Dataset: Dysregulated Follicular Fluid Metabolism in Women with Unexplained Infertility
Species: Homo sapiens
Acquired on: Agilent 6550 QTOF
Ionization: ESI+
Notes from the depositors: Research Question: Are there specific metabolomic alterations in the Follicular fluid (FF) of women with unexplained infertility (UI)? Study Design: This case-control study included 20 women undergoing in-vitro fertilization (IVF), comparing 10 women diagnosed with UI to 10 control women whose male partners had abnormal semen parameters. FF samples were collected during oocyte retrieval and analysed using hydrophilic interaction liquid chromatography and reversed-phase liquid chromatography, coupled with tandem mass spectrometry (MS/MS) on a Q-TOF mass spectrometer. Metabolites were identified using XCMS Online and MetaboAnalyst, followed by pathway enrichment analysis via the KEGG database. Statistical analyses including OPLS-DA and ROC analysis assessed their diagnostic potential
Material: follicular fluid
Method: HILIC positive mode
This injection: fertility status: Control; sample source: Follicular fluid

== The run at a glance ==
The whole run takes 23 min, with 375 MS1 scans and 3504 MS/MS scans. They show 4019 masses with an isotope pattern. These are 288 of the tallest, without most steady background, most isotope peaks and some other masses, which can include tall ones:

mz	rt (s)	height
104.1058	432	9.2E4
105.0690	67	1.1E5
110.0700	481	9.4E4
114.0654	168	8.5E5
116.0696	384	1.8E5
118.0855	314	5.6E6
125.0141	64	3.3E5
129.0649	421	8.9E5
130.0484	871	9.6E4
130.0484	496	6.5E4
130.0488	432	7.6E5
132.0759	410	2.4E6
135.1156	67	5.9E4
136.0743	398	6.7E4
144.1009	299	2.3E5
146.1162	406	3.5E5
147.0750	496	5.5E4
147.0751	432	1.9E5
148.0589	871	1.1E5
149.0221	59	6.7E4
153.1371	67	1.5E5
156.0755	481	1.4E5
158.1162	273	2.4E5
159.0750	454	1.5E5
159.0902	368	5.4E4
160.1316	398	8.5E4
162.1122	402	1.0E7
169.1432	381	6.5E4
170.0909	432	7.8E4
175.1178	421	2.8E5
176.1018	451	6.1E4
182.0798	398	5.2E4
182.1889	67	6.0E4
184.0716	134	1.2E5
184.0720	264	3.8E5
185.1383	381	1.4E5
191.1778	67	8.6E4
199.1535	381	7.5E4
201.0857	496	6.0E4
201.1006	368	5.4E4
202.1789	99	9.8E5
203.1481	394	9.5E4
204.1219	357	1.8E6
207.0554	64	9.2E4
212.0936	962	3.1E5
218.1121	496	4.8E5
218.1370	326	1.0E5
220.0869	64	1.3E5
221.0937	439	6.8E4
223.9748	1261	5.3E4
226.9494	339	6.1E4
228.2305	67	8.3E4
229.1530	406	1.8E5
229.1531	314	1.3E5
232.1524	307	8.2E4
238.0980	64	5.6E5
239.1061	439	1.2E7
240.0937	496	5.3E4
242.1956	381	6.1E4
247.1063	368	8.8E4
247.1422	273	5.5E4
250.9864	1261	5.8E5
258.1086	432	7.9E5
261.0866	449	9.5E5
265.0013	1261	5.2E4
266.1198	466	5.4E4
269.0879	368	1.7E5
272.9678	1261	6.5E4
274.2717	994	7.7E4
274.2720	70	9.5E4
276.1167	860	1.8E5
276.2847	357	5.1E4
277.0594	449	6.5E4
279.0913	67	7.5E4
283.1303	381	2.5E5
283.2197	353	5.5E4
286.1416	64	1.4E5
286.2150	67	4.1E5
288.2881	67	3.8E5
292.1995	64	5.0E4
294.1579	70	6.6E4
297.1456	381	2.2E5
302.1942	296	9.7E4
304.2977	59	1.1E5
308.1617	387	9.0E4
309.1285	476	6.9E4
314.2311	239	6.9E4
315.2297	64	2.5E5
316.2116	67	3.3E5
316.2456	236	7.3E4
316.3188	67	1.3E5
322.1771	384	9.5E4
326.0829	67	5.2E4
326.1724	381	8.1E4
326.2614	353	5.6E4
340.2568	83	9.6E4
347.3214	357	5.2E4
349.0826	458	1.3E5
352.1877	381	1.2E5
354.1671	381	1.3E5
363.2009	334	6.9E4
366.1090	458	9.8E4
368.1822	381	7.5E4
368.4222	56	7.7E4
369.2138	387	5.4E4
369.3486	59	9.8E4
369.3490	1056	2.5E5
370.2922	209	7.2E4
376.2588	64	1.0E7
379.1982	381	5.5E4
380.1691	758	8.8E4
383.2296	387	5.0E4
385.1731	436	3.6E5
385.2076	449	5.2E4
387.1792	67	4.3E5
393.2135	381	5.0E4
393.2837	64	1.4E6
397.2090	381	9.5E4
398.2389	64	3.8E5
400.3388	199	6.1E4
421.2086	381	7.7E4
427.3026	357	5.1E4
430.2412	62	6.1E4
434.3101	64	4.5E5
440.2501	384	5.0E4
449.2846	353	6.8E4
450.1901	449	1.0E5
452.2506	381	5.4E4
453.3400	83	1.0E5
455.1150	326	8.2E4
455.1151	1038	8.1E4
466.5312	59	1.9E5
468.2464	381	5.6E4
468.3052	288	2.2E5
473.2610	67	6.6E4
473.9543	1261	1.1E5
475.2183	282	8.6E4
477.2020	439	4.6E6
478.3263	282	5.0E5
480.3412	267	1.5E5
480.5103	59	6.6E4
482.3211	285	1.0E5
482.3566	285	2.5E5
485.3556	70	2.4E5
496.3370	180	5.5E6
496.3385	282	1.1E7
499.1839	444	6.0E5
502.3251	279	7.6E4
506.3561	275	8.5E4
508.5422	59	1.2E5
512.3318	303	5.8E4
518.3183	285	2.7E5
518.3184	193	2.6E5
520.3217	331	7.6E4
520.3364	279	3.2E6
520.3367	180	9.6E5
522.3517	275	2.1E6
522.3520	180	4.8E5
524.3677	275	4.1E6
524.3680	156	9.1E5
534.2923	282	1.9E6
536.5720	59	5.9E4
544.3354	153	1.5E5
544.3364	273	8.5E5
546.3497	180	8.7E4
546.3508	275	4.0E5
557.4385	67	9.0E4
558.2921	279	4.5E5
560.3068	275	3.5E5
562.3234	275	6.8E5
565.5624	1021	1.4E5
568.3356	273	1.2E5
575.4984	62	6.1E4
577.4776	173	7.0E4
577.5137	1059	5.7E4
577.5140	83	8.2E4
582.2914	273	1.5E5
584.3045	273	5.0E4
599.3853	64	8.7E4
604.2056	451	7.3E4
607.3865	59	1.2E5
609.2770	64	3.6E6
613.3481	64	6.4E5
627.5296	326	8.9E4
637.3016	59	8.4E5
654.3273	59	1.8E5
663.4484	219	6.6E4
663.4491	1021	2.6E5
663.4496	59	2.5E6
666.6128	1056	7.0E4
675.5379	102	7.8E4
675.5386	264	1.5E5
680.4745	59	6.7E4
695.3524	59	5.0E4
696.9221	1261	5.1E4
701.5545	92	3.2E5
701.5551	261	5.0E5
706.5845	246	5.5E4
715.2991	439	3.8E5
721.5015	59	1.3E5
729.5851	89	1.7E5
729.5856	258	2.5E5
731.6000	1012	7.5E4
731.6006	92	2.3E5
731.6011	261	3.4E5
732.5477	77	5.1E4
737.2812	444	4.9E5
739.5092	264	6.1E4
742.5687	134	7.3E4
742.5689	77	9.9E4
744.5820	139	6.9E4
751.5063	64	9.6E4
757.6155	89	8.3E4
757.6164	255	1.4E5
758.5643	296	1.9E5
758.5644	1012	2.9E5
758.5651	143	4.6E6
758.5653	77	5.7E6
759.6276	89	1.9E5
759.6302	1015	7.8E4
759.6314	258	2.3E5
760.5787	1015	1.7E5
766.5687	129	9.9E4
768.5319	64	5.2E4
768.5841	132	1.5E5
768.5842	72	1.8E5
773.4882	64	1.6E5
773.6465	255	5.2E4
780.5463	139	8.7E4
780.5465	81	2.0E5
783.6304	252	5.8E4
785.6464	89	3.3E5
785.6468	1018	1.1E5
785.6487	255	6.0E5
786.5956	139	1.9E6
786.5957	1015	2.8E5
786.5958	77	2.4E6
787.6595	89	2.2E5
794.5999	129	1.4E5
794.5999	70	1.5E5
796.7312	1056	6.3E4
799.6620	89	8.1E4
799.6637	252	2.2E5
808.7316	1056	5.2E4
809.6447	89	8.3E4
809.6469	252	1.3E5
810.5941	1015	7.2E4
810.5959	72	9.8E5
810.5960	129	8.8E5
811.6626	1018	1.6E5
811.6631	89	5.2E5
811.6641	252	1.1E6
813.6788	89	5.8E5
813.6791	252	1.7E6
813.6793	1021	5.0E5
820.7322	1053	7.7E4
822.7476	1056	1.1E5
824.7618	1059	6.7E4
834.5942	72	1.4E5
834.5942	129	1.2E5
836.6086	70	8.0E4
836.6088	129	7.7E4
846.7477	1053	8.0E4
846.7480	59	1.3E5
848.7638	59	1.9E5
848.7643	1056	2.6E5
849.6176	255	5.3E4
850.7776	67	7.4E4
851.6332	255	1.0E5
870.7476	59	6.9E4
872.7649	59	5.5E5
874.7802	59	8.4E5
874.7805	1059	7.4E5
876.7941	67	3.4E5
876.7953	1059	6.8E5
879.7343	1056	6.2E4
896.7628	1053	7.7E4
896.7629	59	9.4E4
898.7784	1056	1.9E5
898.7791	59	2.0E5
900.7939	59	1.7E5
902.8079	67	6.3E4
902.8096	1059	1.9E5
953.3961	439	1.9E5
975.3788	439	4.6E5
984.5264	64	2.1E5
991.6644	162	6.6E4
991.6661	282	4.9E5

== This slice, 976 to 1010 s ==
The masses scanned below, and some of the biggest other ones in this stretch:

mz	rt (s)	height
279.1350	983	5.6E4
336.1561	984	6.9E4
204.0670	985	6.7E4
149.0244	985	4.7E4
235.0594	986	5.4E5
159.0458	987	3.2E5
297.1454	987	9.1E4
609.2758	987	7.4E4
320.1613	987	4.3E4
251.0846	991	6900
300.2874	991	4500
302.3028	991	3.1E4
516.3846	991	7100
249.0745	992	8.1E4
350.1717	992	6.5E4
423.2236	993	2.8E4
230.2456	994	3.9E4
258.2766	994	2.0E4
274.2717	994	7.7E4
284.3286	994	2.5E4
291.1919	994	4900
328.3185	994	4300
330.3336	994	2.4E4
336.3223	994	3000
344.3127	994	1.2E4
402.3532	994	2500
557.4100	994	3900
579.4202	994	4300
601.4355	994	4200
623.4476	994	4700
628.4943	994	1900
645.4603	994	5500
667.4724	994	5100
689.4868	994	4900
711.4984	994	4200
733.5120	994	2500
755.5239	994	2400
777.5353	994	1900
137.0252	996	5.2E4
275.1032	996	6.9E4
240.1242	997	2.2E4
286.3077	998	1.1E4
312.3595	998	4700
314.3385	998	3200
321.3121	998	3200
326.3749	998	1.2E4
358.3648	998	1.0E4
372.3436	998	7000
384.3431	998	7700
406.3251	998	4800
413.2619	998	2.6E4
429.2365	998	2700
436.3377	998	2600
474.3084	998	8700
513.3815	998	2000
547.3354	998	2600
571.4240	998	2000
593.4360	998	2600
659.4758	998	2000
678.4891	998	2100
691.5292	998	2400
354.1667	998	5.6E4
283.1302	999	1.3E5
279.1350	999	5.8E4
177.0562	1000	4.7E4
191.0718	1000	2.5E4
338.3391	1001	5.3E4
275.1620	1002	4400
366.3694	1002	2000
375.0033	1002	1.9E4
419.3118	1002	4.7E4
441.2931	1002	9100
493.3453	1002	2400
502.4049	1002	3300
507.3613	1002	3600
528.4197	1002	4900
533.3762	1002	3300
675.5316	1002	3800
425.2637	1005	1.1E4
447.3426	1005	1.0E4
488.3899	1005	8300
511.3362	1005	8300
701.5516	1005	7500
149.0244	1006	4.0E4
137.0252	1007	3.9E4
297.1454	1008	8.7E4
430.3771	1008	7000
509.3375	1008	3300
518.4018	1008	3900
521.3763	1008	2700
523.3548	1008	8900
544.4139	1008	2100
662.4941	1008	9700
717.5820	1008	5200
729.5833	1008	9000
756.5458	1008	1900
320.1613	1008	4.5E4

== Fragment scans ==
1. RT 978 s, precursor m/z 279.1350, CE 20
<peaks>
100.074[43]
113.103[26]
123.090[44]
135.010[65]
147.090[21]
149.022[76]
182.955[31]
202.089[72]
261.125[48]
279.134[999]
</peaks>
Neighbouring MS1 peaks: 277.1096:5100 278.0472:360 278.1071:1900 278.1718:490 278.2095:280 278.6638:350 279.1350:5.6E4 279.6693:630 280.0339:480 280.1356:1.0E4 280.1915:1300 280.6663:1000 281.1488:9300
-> Precursor loses H2O to 261.125. Small ions: 147.090 C9H11N2+, 100.074 C5H10NO+. No formula scored well. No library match.

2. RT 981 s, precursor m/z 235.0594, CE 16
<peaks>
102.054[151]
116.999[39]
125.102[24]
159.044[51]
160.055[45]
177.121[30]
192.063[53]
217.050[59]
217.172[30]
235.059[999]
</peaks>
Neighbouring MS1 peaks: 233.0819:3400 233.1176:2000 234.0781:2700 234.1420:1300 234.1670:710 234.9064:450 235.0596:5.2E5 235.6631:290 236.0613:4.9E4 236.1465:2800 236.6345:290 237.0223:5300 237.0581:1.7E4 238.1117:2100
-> Small ions: 102.054 C4H8NO2+. No formula scored well. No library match.

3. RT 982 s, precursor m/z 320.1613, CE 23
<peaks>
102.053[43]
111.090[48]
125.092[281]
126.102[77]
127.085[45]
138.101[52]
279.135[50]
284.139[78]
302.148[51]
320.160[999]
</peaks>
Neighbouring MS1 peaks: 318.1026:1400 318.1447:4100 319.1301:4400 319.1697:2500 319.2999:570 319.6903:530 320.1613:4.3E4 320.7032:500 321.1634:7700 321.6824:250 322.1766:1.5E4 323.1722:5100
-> Precursor loses 2 H2O to 284.139. Small ions: 138.101 C7H12N3+. No formula scored well. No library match.

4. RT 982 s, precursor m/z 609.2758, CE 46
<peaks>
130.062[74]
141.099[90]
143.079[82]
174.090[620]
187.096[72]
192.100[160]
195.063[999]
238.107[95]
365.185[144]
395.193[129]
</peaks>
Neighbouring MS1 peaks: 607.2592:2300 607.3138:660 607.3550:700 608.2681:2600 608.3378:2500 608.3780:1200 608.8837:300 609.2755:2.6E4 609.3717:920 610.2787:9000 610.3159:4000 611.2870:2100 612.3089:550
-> [M+H]+ of C33H40N2O9. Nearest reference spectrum Reserpine, COC(=O)C1C2CC3c4[nH]c5cc(OC)ccc5c4CCN3CC2CC(OC(=O)c2cc(OC)c(OC)c(OC)c2)C1OC; the fit is partial, so an isomer is as likely. (Alkaloids and derivatives / Yohimbine alkaloids).
Peak assignments:
m/z 195.063 C10H11O4+
m/z 192.100 C11H14NO2+
m/z 174.090 C11H12NO+

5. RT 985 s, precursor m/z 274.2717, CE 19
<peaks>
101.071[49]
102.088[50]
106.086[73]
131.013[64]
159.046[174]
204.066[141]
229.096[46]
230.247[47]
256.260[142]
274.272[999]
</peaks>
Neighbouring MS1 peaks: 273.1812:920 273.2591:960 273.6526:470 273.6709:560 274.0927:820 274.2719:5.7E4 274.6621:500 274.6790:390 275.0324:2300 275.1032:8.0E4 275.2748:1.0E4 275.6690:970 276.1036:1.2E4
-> C16H36NO2+; most likely C16H35NO2 as [M+H]+. No structure assigned.

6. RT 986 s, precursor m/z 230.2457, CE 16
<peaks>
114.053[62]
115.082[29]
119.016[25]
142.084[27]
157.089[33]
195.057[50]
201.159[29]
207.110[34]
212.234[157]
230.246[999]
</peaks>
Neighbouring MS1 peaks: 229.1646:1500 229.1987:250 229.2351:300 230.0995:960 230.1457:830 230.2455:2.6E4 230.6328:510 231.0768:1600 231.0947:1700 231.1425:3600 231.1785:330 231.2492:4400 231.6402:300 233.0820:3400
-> Appears at about the same time as scan 5, whose fragments include this mass, so it may be a piece broken off in the ion source. From this scan alone: Best ion formula, uncertain: C14H32NO+.

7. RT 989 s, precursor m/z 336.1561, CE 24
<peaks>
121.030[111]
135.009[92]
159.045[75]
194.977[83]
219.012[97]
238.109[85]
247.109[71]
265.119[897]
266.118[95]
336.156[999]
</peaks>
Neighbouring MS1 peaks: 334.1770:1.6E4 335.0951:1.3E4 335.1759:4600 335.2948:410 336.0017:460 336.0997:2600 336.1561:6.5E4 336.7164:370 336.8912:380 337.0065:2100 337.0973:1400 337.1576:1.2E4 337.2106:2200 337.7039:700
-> Ranked ion formulas (unconfirmed): C13H26N3O5S+ 0.24. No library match.

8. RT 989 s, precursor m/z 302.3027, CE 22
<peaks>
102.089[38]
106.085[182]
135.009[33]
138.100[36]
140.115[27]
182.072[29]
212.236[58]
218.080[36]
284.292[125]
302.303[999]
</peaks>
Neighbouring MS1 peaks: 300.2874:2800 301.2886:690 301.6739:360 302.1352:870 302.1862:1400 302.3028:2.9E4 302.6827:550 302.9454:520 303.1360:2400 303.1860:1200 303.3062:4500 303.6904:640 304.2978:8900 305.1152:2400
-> Ion formula C18H40NO2+; adduct and structure open.

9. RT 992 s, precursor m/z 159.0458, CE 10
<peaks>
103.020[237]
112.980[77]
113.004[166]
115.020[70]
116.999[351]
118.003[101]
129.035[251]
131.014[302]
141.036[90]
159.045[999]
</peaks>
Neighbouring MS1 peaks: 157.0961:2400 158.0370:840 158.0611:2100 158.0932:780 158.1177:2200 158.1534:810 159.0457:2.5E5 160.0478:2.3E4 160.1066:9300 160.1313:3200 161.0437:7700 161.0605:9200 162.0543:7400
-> Precursor loses C2H4 to 131.014, CH2O to 129.035, C3H6 to 116.999, C2H6O to 113.004. No formula scored well. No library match.

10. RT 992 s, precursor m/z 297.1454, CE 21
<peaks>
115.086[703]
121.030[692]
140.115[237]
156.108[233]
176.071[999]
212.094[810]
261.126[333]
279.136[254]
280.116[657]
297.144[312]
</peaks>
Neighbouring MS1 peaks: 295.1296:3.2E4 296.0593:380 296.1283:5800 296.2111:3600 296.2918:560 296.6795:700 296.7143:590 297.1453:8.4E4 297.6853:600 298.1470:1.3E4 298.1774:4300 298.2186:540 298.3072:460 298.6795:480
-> Small ions: 115.086 C5H11N2O+. No formula scored well. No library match.

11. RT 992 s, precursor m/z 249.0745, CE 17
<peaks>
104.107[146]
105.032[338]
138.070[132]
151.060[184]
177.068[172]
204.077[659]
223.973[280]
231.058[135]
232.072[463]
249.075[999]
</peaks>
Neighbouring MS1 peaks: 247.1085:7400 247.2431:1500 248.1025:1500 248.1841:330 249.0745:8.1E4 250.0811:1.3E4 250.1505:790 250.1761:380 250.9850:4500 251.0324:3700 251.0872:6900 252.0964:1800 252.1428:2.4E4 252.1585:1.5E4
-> No formula scored well. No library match.

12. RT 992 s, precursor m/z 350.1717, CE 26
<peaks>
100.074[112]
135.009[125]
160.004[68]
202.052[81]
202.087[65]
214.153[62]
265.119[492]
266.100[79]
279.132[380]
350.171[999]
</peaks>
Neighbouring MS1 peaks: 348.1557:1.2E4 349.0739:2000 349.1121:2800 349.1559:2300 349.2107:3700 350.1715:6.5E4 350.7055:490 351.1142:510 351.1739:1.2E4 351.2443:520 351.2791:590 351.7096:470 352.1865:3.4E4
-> Small ions: 100.074 C5H10NO+. No formula scored well. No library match.

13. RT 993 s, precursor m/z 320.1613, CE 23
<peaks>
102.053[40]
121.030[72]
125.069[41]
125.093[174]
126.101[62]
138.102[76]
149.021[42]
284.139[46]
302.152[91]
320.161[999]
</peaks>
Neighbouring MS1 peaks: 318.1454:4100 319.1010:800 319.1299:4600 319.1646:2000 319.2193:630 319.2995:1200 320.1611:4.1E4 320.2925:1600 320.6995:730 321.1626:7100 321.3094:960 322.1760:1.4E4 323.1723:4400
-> Precursor loses 2 H2O to 284.139. Small ions: 138.102 C7H12N3+, 126.101 C6H12N3+. No formula scored well. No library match.

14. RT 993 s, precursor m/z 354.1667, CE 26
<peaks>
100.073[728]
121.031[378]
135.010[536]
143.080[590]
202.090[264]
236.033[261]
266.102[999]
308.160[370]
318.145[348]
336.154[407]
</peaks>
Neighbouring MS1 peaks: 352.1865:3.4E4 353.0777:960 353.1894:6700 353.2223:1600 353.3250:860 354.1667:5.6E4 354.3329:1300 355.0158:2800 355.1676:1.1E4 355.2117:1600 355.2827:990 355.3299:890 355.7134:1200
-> Precursor loses 2 H2O to 318.145. Small ions: 143.080 C6H11N2O2+. No formula scored well. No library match.

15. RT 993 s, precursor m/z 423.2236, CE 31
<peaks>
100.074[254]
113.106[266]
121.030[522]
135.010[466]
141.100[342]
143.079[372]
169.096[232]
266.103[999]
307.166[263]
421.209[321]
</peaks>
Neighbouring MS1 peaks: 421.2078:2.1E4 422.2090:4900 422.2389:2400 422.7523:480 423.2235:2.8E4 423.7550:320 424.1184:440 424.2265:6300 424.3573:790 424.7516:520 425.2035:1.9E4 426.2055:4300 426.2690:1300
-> Small ions: 169.096 C8H13N2O2+, 113.106 C6H13N2+. No formula scored well. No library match.

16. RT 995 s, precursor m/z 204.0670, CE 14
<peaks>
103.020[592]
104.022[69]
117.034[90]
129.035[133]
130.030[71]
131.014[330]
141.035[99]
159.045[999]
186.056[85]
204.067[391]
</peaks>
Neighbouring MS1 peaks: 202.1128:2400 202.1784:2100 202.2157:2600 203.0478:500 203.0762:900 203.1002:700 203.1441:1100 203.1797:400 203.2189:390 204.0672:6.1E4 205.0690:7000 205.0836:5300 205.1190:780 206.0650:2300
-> Precursor loses CH3NO to 159.045, C2H5NO2 to 129.035. No formula scored well. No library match.

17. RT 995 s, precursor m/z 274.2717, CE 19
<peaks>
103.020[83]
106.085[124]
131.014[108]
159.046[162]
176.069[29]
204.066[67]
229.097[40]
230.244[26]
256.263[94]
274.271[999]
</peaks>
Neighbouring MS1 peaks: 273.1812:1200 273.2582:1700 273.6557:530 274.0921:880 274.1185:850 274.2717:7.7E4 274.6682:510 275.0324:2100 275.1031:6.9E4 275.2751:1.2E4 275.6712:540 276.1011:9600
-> C16H36NO2+; most likely C16H35NO2 as [M+H]+. No structure assigned.

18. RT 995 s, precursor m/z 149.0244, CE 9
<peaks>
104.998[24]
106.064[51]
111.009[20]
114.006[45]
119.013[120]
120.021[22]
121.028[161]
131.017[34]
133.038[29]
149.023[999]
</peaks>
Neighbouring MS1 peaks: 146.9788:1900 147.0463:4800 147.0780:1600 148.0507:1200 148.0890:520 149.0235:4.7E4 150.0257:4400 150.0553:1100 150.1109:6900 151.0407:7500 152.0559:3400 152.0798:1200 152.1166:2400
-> Precursor loses CO to 121.028, CH2O to 119.013. No formula scored well. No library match.

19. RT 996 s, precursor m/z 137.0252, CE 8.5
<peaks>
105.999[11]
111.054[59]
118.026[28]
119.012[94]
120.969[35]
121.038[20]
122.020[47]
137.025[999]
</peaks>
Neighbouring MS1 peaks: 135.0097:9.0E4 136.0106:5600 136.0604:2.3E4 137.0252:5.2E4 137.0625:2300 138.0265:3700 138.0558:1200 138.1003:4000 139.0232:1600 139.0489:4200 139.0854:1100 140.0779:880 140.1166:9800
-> Best ion formula, uncertain: C4H9O3S+. This scan alone may not settle the call.

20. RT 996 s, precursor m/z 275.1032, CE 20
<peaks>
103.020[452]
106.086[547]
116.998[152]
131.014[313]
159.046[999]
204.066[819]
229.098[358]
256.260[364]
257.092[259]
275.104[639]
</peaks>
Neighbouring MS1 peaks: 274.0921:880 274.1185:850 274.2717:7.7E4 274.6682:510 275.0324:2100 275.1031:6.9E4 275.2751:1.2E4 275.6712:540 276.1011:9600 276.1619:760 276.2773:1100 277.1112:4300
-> Precursor loses H2O to 257.092, CH2O2 to 229.098. Small ions: 106.086 C4H12NO2+. No formula scored well. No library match.

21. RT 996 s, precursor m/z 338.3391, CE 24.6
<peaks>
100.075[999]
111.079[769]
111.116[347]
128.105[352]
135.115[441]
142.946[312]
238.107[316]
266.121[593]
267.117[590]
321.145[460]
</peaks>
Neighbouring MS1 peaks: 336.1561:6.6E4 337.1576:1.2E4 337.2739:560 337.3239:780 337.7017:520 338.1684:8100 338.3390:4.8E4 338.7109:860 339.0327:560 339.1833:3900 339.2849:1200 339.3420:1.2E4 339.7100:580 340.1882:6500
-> Ion formula C22H44NO+; adduct and structure open.

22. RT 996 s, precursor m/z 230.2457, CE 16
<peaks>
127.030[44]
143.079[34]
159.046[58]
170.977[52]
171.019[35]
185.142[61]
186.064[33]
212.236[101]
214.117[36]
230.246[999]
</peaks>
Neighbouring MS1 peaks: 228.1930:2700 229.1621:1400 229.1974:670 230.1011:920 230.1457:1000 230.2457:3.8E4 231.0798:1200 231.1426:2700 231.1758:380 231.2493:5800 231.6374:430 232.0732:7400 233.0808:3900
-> Elutes with scan 5, which has this ion among its fragments, so it may be a piece broken off in the ion source. Going by this scan only: Best ion formula, uncertain: C14H32NO+. Possibly formed in the source.

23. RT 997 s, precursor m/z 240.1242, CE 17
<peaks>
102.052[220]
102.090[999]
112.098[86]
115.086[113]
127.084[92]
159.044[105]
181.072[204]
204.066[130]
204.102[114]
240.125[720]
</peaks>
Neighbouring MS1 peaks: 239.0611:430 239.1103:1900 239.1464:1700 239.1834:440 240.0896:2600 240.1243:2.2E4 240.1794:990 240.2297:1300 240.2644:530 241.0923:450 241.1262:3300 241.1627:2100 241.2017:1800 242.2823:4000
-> No formula scored well. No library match.

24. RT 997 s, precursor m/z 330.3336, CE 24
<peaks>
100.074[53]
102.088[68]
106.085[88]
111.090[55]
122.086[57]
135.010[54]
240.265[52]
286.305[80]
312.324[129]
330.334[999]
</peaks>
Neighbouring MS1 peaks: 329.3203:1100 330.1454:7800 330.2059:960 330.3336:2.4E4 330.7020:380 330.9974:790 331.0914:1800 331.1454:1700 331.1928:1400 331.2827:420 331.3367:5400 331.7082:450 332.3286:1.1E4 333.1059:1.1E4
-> Best ion formula, uncertain: C20H44NO2+.

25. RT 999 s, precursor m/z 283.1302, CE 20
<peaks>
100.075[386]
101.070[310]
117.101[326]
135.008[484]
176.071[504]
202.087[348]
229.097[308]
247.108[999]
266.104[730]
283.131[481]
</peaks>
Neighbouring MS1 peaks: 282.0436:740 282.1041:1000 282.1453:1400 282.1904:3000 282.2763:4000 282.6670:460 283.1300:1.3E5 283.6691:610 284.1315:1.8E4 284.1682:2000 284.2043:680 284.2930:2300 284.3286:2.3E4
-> C10H23N2O5S+; most likely C10H22N2O5S as [M+H]+. No structure assigned. Estimated probability 0.76.
Peak assignments:
m/z 283.131 C10H23N2O5S+ (precursor)
m/z 266.104 C10H20NO5S+
m/z 247.108 C10H19N2O3S+
m/z 202.087 C9H16NO2S+
m/z 117.101 C5H13N2O+
m/z 101.070 C4H9N2O+
m/z 100.075 C5H10NO+

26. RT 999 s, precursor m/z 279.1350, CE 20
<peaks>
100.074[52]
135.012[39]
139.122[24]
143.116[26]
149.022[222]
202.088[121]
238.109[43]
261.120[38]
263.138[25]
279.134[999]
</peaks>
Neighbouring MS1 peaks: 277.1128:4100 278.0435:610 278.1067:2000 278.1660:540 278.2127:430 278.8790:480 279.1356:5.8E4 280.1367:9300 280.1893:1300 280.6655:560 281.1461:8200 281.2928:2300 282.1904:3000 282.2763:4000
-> Small ions: 139.122 C8H15N2+. Ranked ion formulas (unconfirmed): C11H23N2O4S+ 0.08. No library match.

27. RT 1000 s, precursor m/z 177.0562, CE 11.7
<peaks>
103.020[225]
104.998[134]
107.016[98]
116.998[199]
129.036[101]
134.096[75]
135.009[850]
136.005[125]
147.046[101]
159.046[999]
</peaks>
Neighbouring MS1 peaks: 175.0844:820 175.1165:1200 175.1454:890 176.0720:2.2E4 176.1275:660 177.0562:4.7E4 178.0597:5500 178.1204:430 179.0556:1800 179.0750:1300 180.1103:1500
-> Probably not a sample metabolite as such: aluminium adduct ion, AlC5H12NO4+. Estimated probability 0.73.

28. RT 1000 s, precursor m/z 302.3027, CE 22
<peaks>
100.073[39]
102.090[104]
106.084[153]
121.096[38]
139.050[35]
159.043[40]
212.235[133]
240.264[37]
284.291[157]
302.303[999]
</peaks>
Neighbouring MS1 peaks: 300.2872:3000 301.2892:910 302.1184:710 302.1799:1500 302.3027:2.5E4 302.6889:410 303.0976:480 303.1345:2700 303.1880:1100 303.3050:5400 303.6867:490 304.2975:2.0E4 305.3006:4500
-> Best ion formula, uncertain: C18H40NO2+. This scan alone may not settle the call.

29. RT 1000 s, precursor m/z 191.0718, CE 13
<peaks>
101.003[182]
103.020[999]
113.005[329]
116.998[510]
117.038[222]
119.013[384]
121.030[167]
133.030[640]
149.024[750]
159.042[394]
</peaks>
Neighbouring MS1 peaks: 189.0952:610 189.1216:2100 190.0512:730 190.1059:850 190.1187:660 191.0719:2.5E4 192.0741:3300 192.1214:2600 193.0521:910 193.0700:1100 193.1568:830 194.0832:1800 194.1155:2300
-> Precursor loses C3H6 to 149.024. No formula scored well. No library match.

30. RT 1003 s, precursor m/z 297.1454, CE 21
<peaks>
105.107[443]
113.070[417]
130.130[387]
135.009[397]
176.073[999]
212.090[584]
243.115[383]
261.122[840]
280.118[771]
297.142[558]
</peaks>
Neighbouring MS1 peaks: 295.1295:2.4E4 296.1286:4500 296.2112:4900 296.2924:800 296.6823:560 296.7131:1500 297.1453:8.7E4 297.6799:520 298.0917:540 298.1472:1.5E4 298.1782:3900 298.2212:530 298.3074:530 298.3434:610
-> Precursor loses NH3 to 280.118, 3 H2O to 243.115. Small ions: 113.070 C5H9N2O+. No formula scored well. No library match.

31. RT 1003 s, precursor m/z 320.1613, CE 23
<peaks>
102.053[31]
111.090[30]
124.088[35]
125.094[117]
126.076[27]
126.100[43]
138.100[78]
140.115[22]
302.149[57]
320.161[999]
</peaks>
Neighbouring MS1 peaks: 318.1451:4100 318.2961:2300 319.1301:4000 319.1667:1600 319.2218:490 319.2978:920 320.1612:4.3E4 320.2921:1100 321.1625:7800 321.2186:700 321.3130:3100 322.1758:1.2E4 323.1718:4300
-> Small ions: 102.053 C4H8NO2+. No formula scored well. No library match.

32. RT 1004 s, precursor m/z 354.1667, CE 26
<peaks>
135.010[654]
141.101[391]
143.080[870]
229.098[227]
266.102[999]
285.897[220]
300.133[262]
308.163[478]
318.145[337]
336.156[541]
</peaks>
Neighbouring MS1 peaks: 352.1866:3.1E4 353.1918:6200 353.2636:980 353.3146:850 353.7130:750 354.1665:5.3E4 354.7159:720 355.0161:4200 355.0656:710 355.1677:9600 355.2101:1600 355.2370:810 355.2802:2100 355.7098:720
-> Precursor loses H2O to 336.156, 2 H2O to 318.145. Small ions: 143.080 C6H11N2O2+, 141.101 C7H13N2O+. No formula scored well. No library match.

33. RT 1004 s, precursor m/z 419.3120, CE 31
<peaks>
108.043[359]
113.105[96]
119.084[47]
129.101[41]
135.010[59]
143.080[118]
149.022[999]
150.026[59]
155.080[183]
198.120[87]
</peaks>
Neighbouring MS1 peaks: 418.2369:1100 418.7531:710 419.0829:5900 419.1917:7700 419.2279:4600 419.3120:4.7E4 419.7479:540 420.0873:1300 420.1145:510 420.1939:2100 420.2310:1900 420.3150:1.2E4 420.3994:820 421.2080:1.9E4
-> Best ion formula, uncertain: C26H43O4+. Estimated probability 0.59. Likely class: Benzene and substituted derivatives.
Peak assignments:
m/z 149.022 C8H5O3+
m/z 119.084 C9H11+

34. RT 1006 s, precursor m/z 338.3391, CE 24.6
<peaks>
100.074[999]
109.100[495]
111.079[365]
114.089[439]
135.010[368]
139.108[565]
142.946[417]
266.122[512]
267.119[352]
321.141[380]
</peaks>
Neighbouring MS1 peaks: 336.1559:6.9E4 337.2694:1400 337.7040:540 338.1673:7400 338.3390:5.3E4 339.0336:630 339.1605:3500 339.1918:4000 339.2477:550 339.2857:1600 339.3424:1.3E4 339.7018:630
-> Best ion formula, uncertain: C22H44NO+. Much of the strong signal is not assigned to this ion.

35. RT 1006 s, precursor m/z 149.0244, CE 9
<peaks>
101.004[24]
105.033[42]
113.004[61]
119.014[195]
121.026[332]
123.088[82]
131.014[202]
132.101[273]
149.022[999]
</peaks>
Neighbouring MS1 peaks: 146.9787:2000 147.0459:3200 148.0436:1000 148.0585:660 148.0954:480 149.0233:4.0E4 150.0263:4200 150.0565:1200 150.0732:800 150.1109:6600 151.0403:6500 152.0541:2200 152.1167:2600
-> Precursor loses H2O to 131.014, CH2O to 119.014, 2 H2O to 113.004. No formula scored well. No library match.

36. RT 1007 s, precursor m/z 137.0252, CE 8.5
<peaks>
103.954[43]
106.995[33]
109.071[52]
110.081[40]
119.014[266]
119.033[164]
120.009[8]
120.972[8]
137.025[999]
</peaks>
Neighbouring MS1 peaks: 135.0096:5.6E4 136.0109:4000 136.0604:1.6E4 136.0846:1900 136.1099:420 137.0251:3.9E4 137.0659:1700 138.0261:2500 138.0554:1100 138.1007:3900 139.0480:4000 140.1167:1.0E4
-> Precursor loses H2O to 119.014. No formula scored well. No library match.

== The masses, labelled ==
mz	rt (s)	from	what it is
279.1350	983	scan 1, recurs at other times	not assigned (perhaps background, or a peak's tail)
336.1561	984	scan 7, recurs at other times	not assigned (perhaps background, or a peak's tail)
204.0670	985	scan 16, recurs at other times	not assigned (perhaps background, or a peak's tail)
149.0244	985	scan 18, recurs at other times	not assigned (perhaps background, or a peak's tail)
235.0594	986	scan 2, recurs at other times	not assigned (perhaps background, or a peak's tail)
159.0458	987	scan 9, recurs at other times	not assigned (perhaps background, or a peak's tail)
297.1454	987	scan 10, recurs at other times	not assigned (perhaps background, or a peak's tail)
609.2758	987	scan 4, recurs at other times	tentatively Reserpine or an isomer, C33H40N2O9 [M+H]+, often an added standard (perhaps background, or a peak's tail)
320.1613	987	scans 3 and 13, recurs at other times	not assigned (perhaps background, or a peak's tail)
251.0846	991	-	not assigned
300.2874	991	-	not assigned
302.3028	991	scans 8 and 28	probably C18H40NO2+
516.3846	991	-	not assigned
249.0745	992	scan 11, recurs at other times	not assigned (perhaps background, or a peak's tail)
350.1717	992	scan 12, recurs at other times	not assigned (perhaps background, or a peak's tail)
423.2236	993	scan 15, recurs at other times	not assigned (perhaps background, or a peak's tail)
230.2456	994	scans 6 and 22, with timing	C14H32NO+, probably an in-source fragment of the molecule that gives 274.2717 (C16H35NO2)
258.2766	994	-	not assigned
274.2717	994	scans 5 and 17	probably C16H35NO2 [M+H]+
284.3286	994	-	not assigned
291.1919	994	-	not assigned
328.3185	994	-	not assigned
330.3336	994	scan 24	tentatively C20H44NO2+
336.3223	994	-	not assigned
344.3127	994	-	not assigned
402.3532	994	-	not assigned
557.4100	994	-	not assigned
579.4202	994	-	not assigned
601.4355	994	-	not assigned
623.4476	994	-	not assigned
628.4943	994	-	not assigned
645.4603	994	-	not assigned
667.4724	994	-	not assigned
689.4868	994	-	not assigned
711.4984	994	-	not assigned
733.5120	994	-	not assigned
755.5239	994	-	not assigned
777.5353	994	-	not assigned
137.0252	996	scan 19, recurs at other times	tentatively C4H9O3S+ (perhaps background, or a peak's tail)
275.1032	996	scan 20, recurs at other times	not assigned (perhaps background, or a peak's tail)
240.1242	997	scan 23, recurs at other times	not assigned (perhaps background, or a peak's tail)
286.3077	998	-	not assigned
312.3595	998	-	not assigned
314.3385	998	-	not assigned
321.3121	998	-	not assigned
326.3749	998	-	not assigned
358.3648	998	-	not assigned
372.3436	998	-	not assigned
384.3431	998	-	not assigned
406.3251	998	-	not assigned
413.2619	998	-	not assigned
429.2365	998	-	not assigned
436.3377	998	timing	probably [M+NH4]+ of the molecule that gives 419.3118 (tentatively C26H42O4)
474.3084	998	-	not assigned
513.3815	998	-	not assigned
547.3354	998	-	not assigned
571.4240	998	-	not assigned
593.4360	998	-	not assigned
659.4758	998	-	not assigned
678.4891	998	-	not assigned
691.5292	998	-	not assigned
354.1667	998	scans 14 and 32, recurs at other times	not assigned (perhaps background, or a peak's tail)
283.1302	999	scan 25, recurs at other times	probably C10H22N2O5S [M+H]+ (perhaps background, or a peak's tail)
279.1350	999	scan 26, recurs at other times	not assigned (perhaps background, or a peak's tail)
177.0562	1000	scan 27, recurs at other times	probably an aluminium adduct ion (perhaps background, or a peak's tail)
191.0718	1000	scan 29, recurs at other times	not assigned (perhaps background, or a peak's tail)
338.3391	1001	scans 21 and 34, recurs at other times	probably C22H44NO+ (perhaps background, or a peak's tail)
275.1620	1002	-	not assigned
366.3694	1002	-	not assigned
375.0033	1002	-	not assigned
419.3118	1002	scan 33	tentatively C26H43O4+, which with 441.2931 and 436.3377 fits [M+H]+ of C26H42O4
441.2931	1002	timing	probably [M+Na]+ of the molecule that gives 419.3118 (tentatively C26H42O4)
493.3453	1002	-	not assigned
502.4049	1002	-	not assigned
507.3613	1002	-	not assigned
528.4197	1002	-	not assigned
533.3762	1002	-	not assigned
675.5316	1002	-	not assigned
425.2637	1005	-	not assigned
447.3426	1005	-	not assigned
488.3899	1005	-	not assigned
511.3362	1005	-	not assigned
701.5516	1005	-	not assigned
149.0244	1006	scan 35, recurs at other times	not assigned (perhaps background, or a peak's tail)
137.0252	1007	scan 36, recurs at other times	not assigned (perhaps background, or a peak's tail)
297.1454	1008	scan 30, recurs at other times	not assigned (perhaps background, or a peak's tail)
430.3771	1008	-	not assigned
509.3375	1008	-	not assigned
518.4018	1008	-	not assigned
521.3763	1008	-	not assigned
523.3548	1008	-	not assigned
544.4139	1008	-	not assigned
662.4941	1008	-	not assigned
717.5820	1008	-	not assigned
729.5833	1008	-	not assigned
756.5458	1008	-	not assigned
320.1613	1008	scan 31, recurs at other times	not assigned (perhaps background, or a peak's tail)

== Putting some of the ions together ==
- At 994 s, 2 masses probably come from one molecule, C16H35NO2: 274.2717 [M+H]+ and 230.2456 fragment.
- At 1002 s, 3 masses probably come from one molecule, C26H42O4: 419.3118 [M+H]+, 441.2931 [M+Na]+ and 436.3377 [M+NH4]+.